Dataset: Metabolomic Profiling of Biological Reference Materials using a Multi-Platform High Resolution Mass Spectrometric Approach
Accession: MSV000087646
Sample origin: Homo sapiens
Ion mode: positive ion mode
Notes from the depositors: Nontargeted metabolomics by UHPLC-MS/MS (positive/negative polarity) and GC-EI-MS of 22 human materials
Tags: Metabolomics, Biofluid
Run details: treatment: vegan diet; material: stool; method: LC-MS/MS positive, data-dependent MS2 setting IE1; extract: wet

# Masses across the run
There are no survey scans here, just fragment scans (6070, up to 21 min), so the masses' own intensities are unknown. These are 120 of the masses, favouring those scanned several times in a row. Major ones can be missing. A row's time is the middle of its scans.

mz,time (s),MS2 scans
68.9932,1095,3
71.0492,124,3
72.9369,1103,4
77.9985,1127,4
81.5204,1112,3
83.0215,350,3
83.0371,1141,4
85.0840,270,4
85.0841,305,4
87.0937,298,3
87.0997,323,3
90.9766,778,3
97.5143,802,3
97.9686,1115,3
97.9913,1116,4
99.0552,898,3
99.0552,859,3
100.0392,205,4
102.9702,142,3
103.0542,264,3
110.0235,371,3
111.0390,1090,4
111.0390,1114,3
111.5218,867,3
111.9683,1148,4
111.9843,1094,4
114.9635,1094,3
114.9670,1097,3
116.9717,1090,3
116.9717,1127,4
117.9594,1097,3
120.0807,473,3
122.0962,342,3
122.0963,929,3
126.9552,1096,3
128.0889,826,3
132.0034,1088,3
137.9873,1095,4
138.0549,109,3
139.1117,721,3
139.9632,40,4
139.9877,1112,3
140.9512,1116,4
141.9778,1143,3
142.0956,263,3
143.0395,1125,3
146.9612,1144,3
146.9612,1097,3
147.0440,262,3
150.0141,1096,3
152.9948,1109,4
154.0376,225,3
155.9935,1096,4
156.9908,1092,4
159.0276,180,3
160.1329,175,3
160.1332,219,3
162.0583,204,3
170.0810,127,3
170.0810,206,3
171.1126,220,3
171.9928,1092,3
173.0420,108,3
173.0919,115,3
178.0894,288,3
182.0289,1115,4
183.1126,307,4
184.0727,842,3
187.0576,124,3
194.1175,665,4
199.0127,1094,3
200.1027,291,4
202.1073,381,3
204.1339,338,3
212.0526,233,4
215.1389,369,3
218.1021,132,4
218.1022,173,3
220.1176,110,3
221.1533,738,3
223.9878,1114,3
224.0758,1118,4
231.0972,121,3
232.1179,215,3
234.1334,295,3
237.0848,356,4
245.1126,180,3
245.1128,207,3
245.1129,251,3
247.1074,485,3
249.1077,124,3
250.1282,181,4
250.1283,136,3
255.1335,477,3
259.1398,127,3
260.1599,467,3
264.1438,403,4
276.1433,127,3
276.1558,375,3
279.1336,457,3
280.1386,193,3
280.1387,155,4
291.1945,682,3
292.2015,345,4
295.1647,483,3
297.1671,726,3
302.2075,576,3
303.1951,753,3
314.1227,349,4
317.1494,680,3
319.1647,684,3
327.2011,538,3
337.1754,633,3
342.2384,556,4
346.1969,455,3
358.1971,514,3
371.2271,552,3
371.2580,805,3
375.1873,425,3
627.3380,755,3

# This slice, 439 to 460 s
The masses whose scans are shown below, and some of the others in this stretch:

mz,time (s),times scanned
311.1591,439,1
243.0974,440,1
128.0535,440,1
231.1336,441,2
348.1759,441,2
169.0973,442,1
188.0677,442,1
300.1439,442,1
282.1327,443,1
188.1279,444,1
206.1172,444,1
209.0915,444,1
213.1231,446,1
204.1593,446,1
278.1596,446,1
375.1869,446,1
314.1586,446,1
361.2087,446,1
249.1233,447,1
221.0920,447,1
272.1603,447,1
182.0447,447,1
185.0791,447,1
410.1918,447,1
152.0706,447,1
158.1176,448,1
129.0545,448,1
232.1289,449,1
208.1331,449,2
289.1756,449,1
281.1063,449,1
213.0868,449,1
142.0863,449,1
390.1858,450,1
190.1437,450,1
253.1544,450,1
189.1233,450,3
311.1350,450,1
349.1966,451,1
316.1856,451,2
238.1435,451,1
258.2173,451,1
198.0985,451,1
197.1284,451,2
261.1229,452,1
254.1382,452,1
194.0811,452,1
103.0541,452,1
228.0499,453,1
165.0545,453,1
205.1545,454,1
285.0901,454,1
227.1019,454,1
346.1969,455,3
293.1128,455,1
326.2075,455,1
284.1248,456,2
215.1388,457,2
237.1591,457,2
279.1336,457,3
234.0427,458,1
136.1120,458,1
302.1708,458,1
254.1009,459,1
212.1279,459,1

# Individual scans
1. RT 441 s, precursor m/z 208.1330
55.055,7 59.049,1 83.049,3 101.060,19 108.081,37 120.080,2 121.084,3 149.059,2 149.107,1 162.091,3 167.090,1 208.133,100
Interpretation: The ion is C12H18NO2+. (p = 1.00).
Peak assignments: m/z 55.055 C4H7+; m/z 83.049 C5H7O+; m/z 101.060 C5H9O2+; m/z 108.081 C7H10N+; m/z 120.080 C8H10N+ loss of C4H8O2; m/z 149.059 C9H9O2+ loss of C3H9N; m/z 162.091 C10H12NO+ loss of C2H6O; m/z 208.133 precursor

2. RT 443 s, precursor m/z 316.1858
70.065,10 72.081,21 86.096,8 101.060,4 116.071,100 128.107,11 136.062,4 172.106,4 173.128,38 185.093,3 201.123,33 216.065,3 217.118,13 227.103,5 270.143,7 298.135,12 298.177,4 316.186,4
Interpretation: [M+H]+ of C14H25N3O5; a weak lead is Thr-Val-Pro, CC(C)C(NC(=O)C(N)C(C)O)C(=O)N1CCCC1C(=O)O or something close to it. (p = 0.51). Class: Carboxylic acids and derivatives.
Peak assignments: m/z 70.065 C4H8N+; m/z 72.081 C4H10N+; m/z 86.096 C5H12N+; m/z 116.071 C5H10NO2+; m/z 128.107 C7H14NO+; m/z 173.128 C8H17N2O2+; m/z 201.123 C9H17N2O3+; m/z 217.118 C9H17N2O4+ loss of C5H9NO; m/z 227.103 C10H15N2O4+ loss of C4H11NO; m/z 316.186 precursor
Candidates for C14H25N3O5 [M+H]+, with the chance of each: Thr-Val-Pro, CC(C)C(NC(=O)C(N)C(C)O)C(=O)N1CCCC1C(=O)O (0.24); Val-Thr-Pro, CC(C)C(N)C(=O)NC(C(=O)N1CCCC1C(=O)O)C(C)O (0.09); not listed (0.67)

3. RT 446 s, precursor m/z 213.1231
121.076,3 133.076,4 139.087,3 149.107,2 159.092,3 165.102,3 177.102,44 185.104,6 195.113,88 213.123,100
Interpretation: Likely formula C10H16N2O3 ([M+H]+, ion C10H17N2O3+). (p = 0.99). Class: Diazines.
Peak assignments: m/z 133.076 C8H9N2+; m/z 177.102 C10H13N2O+ loss of 2 H2O; m/z 195.113 C10H15N2O2+ loss of H2O; m/z 213.123 precursor
Candidates for C10H16N2O3 [M+H]+, with the chance of each: OCCc1cnc(CCO)c(CCO)n1 (in silico) (0.15); CC(O)c1nc(CCO)cnc1CCO (in silico) (0.03); not listed (0.82)

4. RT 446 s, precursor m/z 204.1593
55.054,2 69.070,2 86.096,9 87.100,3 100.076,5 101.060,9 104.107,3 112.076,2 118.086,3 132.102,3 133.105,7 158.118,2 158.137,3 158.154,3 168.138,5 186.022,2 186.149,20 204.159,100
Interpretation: Likely formula C10H21NO3 ([M+H]+, ion C10H22NO3+). (p = 0.89).
Peak assignments: m/z 55.054 C4H7+; m/z 69.070 C5H9+; m/z 86.096 C5H12N+; m/z 100.076 C5H10NO+; m/z 101.060 C5H9O2+; m/z 104.107 C5H14NO+; m/z 112.076 C6H10NO+; m/z 118.086 C5H12NO2+ loss of C5H10O; m/z 132.102 C6H14NO2+ loss of C4H8O; m/z 158.118 C8H16NO2+ loss of C2H6O; m/z 158.154 C9H20NO+ loss of CH2O2; m/z 168.138 C10H18NO+ loss of 2 H2O; m/z 186.149 C10H20NO2+ loss of H2O; m/z 204.159 precursor

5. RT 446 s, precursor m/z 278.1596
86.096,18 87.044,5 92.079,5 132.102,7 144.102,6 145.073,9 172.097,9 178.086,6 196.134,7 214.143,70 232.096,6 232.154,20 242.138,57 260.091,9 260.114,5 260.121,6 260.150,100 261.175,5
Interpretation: Likely formula C12H23NO6 ([M+H]+, ion C12H24NO6+). (p = 0.95).
Peak assignments: m/z 86.096 C5H12N+; m/z 87.044 C4H7O2+; m/z 132.102 C6H14NO2+; m/z 144.102 C7H14NO2+; m/z 172.097 C8H14NO3+; m/z 178.086 C10H12NO2+; m/z 196.134 C11H18NO2+; m/z 214.143 C11H20NO3+ loss of CH2O2 + H2O; m/z 232.154 C11H22NO4+ loss of CH2O2; m/z 242.138 C12H20NO4+ loss of 2 H2O; m/z 260.150 C12H22NO5+ loss of H2O

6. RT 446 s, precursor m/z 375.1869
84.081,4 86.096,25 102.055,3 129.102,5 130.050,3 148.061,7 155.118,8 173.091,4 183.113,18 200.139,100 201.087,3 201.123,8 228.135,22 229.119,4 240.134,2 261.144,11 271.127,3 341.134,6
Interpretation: Likely formula C15H26N4O7 ([M+H]+, ion C15H27N4O7+). (p = 0.98).
Peak assignments: m/z 86.096 C5H12N+; m/z 129.102 C6H13N2O+; m/z 148.061 C5H10NO4+; m/z 155.118 C8H15N2O+; m/z 183.113 C9H15N2O2+; m/z 200.139 C9H18N3O2+; m/z 201.123 C9H17N2O3+; m/z 228.135 C10H18N3O3+; m/z 229.119 C10H17N2O4+; m/z 261.144 C11H21N2O5+

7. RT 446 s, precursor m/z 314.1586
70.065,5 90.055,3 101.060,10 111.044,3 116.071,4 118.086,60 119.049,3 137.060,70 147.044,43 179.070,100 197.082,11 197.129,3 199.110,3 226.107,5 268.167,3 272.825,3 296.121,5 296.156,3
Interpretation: Best ion formula, uncertain: C15H24NO6+. (p = 0.59).
Peak assignments: m/z 70.065 C4H8N+; m/z 101.060 C5H9O2+; m/z 118.086 C5H12NO2+; m/z 137.060 C8H9O2+; m/z 147.044 C9H7O2+; m/z 179.070 C10H11O3+; m/z 226.107 C11H16NO4+ loss of C4H8O2

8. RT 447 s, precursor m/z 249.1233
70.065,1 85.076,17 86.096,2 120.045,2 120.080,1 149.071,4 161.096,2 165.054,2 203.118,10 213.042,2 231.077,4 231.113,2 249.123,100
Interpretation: The ion is C13H17N2O3+. (p = 0.99).
Peak assignments: m/z 70.065 C4H8N+; m/z 85.076 C4H9N2+; m/z 86.096 C5H12N+; m/z 120.045 C7H6NO+; m/z 120.080 C8H10N+; m/z 149.071 C8H9N2O+; m/z 161.096 C11H13O+ loss of C2H4N2O2; m/z 165.054 C9H9O3+ loss of C4H8N2; m/z 203.118 C12H15N2O+ loss of CH2O2; m/z 231.113 C13H15N2O2+ loss of H2O; m/z 249.123 precursor

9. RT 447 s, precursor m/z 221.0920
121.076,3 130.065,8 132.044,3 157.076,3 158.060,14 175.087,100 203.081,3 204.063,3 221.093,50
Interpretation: Likely formula C11H12N2O3 ([M+H]+, ion C11H13N2O3+). (p = 0.96). Class: Indoles and derivatives.
Peak assignments: m/z 130.065 C9H8N+ loss of C2H5NO3; m/z 158.060 C10H8NO+ loss of CH5NO2; m/z 175.087 C10H11N2O+ loss of CH2O2; m/z 221.093 precursor
Candidates for C11H12N2O3 [M+H]+, with the chance of each: Oxindolylalanine, NC(CC1C(=O)Nc2ccccc21)C(=O)O (0.59); O=C(O)C1CC2c3ccccc3NOC2N1 (0.04); 2-(3-amino-2-oxo-3,4-dihydro-1H-quinolin-4-yl)acetic acid, NC1C(=O)Nc2ccccc2C1CC(=O)O (0.04); O=C(O)C1CC2(O)c3ccccc3NC2N1 (0.03); not listed (0.30)

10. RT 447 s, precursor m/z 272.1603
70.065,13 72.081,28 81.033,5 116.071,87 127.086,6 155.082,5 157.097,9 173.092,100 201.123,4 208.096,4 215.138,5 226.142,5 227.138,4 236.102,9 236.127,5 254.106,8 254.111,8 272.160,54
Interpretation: Likely formula C12H21N3O4 ([M+H]+, ion C12H22N3O4+). (p = 0.93).
Peak assignments: m/z 70.065 C4H8N+; m/z 72.081 C4H10N+; m/z 81.033 C5H5O+; m/z 116.071 C5H10NO2+; m/z 127.086 C6H11N2O+; m/z 155.082 C7H11N2O2+; m/z 157.097 C7H13N2O2+; m/z 173.092 C7H13N2O3+ loss of C5H9NO; m/z 201.123 C9H17N2O3+ loss of C3H5NO; m/z 208.096 C11H14NO3+; m/z 215.138 C10H19N2O3+ loss of C2H3NO; m/z 227.138 C11H19N2O3+ loss of CH3NO; m/z 272.160 precursor
Candidates for C12H21N3O4 [M+H]+, with the chance of each: Val-Gly-Pro, CC(C)C(N)C(=O)NCC(=O)N1CCCC1C(=O)O (0.17); Gly-Val-Pro, CC(C)C(NC(=O)CN)C(=O)N1CCCC1C(=O)O (0.07); not listed (0.76)

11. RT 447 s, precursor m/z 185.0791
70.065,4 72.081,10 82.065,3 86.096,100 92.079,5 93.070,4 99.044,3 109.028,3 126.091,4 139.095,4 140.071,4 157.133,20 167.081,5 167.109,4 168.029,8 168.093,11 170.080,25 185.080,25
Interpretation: No annotation.

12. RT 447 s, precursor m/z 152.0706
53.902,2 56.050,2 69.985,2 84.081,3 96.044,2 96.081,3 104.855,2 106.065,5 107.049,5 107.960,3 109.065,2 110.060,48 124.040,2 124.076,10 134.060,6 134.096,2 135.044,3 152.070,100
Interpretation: The ion is C8H10NO2+. (p = 1.00).
Peak assignments: m/z 96.081 C6H10N+ loss of C2O2; m/z 106.065 C7H8N+ loss of CH2O2; m/z 107.049 C7H7O+ loss of CH3NO; m/z 110.060 C6H8NO+ loss of C2H2O; m/z 124.040 C6H6NO2+ loss of C2H4; m/z 124.076 C7H10NO+ loss of CO; m/z 134.060 C8H8NO+ loss of H2O; m/z 135.044 C8H7O2+ loss of NH3; m/z 152.070 precursor

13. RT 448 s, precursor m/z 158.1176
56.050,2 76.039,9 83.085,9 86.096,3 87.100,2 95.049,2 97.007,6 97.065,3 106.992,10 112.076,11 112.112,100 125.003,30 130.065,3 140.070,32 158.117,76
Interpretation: Likely formula C8H15NO2 ([M+H]+, ion C8H16NO2+). (p = 0.93). Class: Carboxylic acids and derivatives.
Peak assignments: m/z 76.039 C2H6NO2+ loss of C6H10; m/z 83.085 C6H11+ loss of C2H5NO2; m/z 112.076 C6H10NO+ loss of C2H6O; m/z 112.112 C7H14N+ loss of CH2O2; m/z 158.117 precursor

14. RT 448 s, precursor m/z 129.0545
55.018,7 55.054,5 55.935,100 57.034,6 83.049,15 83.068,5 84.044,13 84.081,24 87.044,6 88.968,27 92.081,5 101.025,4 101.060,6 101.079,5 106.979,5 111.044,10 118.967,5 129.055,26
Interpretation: Precursor loses H2O to 111.044, CH2O2 to 83.049. Low-mass fragments fit 111.044 C6H7O2+, 101.060 C5H9O2+, 87.044 C4H7O2+, 84.044 C4H6NO+, 83.049 C5H7O+, 57.034 C3H5O+, 55.018 C3H3O+.

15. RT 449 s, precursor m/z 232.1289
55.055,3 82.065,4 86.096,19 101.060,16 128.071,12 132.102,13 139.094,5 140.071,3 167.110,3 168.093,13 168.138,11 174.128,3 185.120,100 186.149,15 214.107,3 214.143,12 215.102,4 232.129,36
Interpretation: Best ion formula, uncertain: C9H18N3O4+. This ion alone may not settle the call. Some main peaks are unassigned, so the spectrum may be mixed.

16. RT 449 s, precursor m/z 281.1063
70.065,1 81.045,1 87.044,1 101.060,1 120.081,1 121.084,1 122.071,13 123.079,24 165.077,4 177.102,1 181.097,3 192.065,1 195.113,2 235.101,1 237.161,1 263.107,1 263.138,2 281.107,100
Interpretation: [M+H]+ of C12H16N4O2S; best candidate, uncertain: Cc1ncc(Cn2c(C)c(CCO)sc2=O)c(N)n1. (p = 0.62).
Peak assignments: m/z 81.045 C4H5N2+; m/z 87.044 C4H7O2+; m/z 101.060 C5H9O2+; m/z 120.081 C8H10N+; m/z 122.071 C6H8N3+; m/z 123.079 C6H9N3+•; m/z 165.077 C7H9N4O+; m/z 177.102 C10H13N2O+; m/z 181.097 C9H13N2O2+; m/z 195.113 C10H15N2O2+ loss of C2H2N2S; m/z 281.107 precursor
Candidates for C12H16N4O2S [M+H]+, with the chance of each: Cc1ncc(Cn2c(C)c(CCO)sc2=O)c(N)n1 (0.62); not listed (0.38)

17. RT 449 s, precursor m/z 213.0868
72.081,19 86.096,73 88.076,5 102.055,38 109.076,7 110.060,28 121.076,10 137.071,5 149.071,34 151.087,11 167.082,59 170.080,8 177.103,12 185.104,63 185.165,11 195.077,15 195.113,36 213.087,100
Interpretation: Likely formula C9H12N2O4 ([M+H]+, ion C9H13N2O4+). (p = 0.84).
Peak assignments: m/z 72.081 C4H10N+; m/z 88.076 C4H10NO+; m/z 102.055 C4H8NO2+; m/z 109.076 C6H9N2+; m/z 110.060 C6H8NO+; m/z 121.076 C7H9N2+ loss of C2H4O4; m/z 137.071 C7H9N2O+ loss of C2H4O3; m/z 149.071 C8H9N2O+ loss of CH2O2 + H2O; m/z 151.087 C8H11N2O+ loss of CH2O3; m/z 167.082 C8H11N2O2+ loss of CH2O2; m/z 195.077 C9H11N2O3+ loss of H2O; m/z 213.087 precursor

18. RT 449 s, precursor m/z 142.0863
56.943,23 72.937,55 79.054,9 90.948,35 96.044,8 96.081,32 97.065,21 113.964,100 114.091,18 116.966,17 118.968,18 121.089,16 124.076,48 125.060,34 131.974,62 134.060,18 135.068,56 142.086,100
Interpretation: The ion is C7H12NO2+. Some main peaks are unassigned, so the spectrum may be mixed.

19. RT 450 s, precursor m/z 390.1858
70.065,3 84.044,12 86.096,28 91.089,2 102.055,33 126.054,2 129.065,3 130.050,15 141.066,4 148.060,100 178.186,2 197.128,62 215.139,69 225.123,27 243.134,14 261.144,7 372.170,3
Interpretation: [M+H]+ of C16H27N3O8; a weak lead is Glu-Leu-Glu, CC(C)CC(NC(=O)C(N)CCC(=O)O)C(=O)NC(CCC(=O)O)C(=O)O or something close to it. (p = 0.62). Class: Polypeptides.
Peak assignments: m/z 84.044 C4H6NO+; m/z 86.096 C5H12N+; m/z 102.055 C4H8NO2+; m/z 130.050 C5H8NO3+; m/z 148.060 C5H10NO4+; m/z 197.128 C10H17N2O2+; m/z 215.139 C10H19N2O3+; m/z 225.123 C11H17N2O3+; m/z 243.134 C11H19N2O4+; m/z 261.144 C11H21N2O5+

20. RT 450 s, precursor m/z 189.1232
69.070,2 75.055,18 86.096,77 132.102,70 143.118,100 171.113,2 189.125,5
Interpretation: Likely formula C8H16N2O3 ([M+H]+, ion C8H17N2O3+). (p = 0.97). Class: Carboxylic acids and derivatives.
Peak assignments: m/z 75.055 C2H7N2O+; m/z 86.096 C5H12N+; m/z 132.102 C6H14NO2+ loss of C2H3NO; m/z 143.118 C7H15N2O+ loss of CH2O2; m/z 189.125 precursor
Candidates for C8H16N2O3 [M+H]+, with the chance of each: Gly-Ile, CCC(C)C(NC(=O)CN)C(=O)O (0.15); Gly-Leu, CC(C)CC(NC(=O)CN)C(=O)O (0.12); not listed (0.73)

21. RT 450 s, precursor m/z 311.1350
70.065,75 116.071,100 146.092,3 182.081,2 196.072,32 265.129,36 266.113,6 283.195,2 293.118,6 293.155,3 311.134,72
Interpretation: Likely formula C13H18N4O5 ([M+H]+, ion C13H19N4O5+). (p = 0.86).
Peak assignments: m/z 70.065 C4H8N+; m/z 116.071 C5H10NO2+; m/z 196.072 C8H10N3O3+; m/z 265.129 C12H17N4O3+ loss of CH2O2; m/z 266.113 C12H16N3O4+ loss of CH3NO; m/z 311.134 precursor

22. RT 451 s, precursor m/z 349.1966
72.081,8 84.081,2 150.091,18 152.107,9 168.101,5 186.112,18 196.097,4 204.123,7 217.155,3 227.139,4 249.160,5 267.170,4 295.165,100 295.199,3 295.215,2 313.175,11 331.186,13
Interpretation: Likely formula C15H28N2O7 ([M+H]+, ion C15H29N2O7+). (p = 0.90). Class: Carboxylic acids and derivatives.
Peak assignments: m/z 72.081 C4H10N+; m/z 150.091 C9H12NO+; m/z 152.107 C9H14NO+; m/z 168.101 C9H14NO2+; m/z 186.112 C9H16NO3+; m/z 204.123 C9H18NO4+; m/z 227.139 C11H19N2O3+; m/z 249.160 C14H21N2O2+; m/z 267.170 C14H23N2O3+; m/z 295.165 C15H23N2O4+ loss of 3 H2O; m/z 313.175 C15H25N2O5+ loss of 2 H2O; m/z 331.186 C15H27N2O6+ loss of H2O

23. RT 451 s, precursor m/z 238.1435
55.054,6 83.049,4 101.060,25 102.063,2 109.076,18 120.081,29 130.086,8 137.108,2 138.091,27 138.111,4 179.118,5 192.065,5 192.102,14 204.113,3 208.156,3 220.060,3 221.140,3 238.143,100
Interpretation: The ion is C13H20NO3+. (p = 0.96).
Peak assignments: m/z 55.054 C4H7+; m/z 83.049 C5H7O+; m/z 101.060 C5H9O2+; m/z 120.081 C8H10N+; m/z 130.086 C6H12NO2+; m/z 138.091 C8H12NO+; m/z 192.102 C11H14NO2+ loss of C2H6O; m/z 238.143 precursor
Candidates for C13H19NO3 [M+H]+, with the chance of each: 7-Angelylretronecine, CC=C(C)C(=O)OC1CCN2CC=C(CO)C12 (0.14); CC=C(C)C(=O)OCC1=CCN2CCC(O)C12 (0.09); 9-Senecioylretronecine, CC(C)=CC(=O)OCC1=CCN2CCC(O)C12 (0.05); CC(C)=CC(=O)OC1CCN2CC=C(CO)C12 (0.04); not listed (0.68)

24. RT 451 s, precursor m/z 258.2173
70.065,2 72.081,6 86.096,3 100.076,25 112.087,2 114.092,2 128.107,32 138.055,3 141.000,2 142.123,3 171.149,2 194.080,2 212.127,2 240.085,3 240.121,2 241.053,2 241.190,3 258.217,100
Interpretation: Likely formula C13H27N3O2 ([M+H]+, ion C13H28N3O2+). (p = 0.83).
Peak assignments: m/z 70.065 C4H8N+; m/z 72.081 C4H10N+; m/z 86.096 C5H12N+; m/z 100.076 C5H10NO+; m/z 112.087 C5H10N3+; m/z 114.092 C6H12NO+; m/z 128.107 C7H14NO+; m/z 138.055 C7H8NO2+; m/z 142.123 C8H16NO+; m/z 171.149 C9H19N2O+ loss of C4H9NO; m/z 241.190 C13H25N2O2+ loss of NH3; m/z 258.217 precursor
Candidates for C13H27N3O2 [M+H]+, with the chance of each: CCCC(=O)NCCCCNCCCNC(C)=O (in silico) (0.12); CCCC(=O)NCCCNCCCCNC(C)=O (in silico) (0.07); not listed (0.81)

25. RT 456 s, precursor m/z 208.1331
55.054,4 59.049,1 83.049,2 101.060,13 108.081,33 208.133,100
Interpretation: The ion is C12H18NO2+. (p = 1.00).
Peak assignments: m/z 55.054 C4H7+; m/z 83.049 C5H7O+; m/z 101.060 C5H9O2+; m/z 108.081 C7H10N+; m/z 208.133 precursor

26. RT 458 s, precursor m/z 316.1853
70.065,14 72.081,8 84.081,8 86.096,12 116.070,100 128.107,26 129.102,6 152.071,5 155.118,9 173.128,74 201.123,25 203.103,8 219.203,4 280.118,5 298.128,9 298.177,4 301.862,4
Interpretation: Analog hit: H-thr-pro-oh | CC(O)C(N)C(=O)N1CCCC1C(=O)O | [M+H]+ | delta +99.0684 | +C5H9NO. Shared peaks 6, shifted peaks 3. Formula C14H25N3O5, [M+H]+. The formula is firmer than the structure.
Peak assignments: m/z 70.065 C4H8N+; m/z 72.081 C4H10N+; m/z 84.081 C5H10N+; m/z 86.096 C5H12N+; m/z 116.070 C5H10NO2+; m/z 129.102 C6H13N2O+; m/z 155.118 C8H15N2O+; m/z 173.128 C8H17N2O2+; m/z 201.123 C9H17N2O3+

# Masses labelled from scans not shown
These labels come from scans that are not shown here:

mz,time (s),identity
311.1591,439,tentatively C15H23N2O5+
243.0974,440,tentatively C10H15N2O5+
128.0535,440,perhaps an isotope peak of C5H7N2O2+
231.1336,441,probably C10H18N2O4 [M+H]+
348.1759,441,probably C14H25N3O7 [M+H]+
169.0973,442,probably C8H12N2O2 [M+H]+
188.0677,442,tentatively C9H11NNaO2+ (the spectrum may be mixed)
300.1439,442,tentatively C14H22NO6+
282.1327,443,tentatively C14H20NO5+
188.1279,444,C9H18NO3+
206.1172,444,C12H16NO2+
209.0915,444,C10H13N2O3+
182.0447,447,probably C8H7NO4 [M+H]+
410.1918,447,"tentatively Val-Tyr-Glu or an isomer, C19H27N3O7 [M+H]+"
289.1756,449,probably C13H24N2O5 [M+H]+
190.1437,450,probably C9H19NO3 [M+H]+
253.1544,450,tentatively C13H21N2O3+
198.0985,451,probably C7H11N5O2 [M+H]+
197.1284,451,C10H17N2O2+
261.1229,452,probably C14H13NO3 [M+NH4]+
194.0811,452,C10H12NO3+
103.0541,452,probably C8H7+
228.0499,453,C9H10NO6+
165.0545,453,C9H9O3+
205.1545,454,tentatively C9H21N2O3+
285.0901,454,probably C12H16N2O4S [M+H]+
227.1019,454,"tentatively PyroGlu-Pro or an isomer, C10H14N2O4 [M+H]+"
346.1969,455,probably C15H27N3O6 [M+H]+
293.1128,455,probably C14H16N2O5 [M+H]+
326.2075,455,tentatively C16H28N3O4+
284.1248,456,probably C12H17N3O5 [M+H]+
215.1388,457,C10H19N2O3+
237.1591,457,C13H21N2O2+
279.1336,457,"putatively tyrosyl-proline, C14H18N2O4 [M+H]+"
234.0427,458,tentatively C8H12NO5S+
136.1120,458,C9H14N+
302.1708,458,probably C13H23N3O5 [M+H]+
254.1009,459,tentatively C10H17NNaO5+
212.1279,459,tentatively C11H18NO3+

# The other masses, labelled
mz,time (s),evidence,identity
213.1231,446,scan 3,probably C10H16N2O3 [M+H]+
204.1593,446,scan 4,probably C10H21NO3 [M+H]+
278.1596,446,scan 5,probably C12H23NO6 [M+H]+
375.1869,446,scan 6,probably C15H26N4O7 [M+H]+
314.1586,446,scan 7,tentatively C15H24NO6+
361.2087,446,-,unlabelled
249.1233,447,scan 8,C13H17N2O3+
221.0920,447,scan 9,probably C11H12N2O3 [M+H]+
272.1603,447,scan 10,probably C12H21N3O4 [M+H]+
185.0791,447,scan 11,unlabelled
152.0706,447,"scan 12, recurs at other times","C8H10NO2+ (perhaps background, or a peak's tail)"
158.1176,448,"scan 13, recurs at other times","probably C8H15NO2 [M+H]+ (perhaps background, or a peak's tail)"
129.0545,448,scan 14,unlabelled
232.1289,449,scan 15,tentatively C9H18N3O4+ (the spectrum may be mixed)
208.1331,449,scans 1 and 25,C12H18NO2+
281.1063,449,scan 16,"tentatively Cc1ncc(Cn2c(C)c(CCO)sc2=O)c(N)n1, C12H16N4O2S [M+H]+"
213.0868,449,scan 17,probably C9H12N2O4 [M+H]+
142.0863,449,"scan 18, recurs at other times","probably C7H12NO2+ (the spectrum may be mixed) (perhaps background, or a peak's tail)"
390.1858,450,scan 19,"tentatively Glu-Leu-Glu or an isomer, C16H27N3O8 [M+H]+"
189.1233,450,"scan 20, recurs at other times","probably C8H16N2O3 [M+H]+ (perhaps background, or a peak's tail)"
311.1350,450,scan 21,probably C13H18N4O5 [M+H]+
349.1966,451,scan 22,probably C15H28N2O7 [M+H]+
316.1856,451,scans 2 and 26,"tentatively Thr-Val-Pro or an isomer, C14H25N3O5 [M+H]+"
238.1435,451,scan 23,C13H20NO3+
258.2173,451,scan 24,probably C13H27N3O2 [M+H]+
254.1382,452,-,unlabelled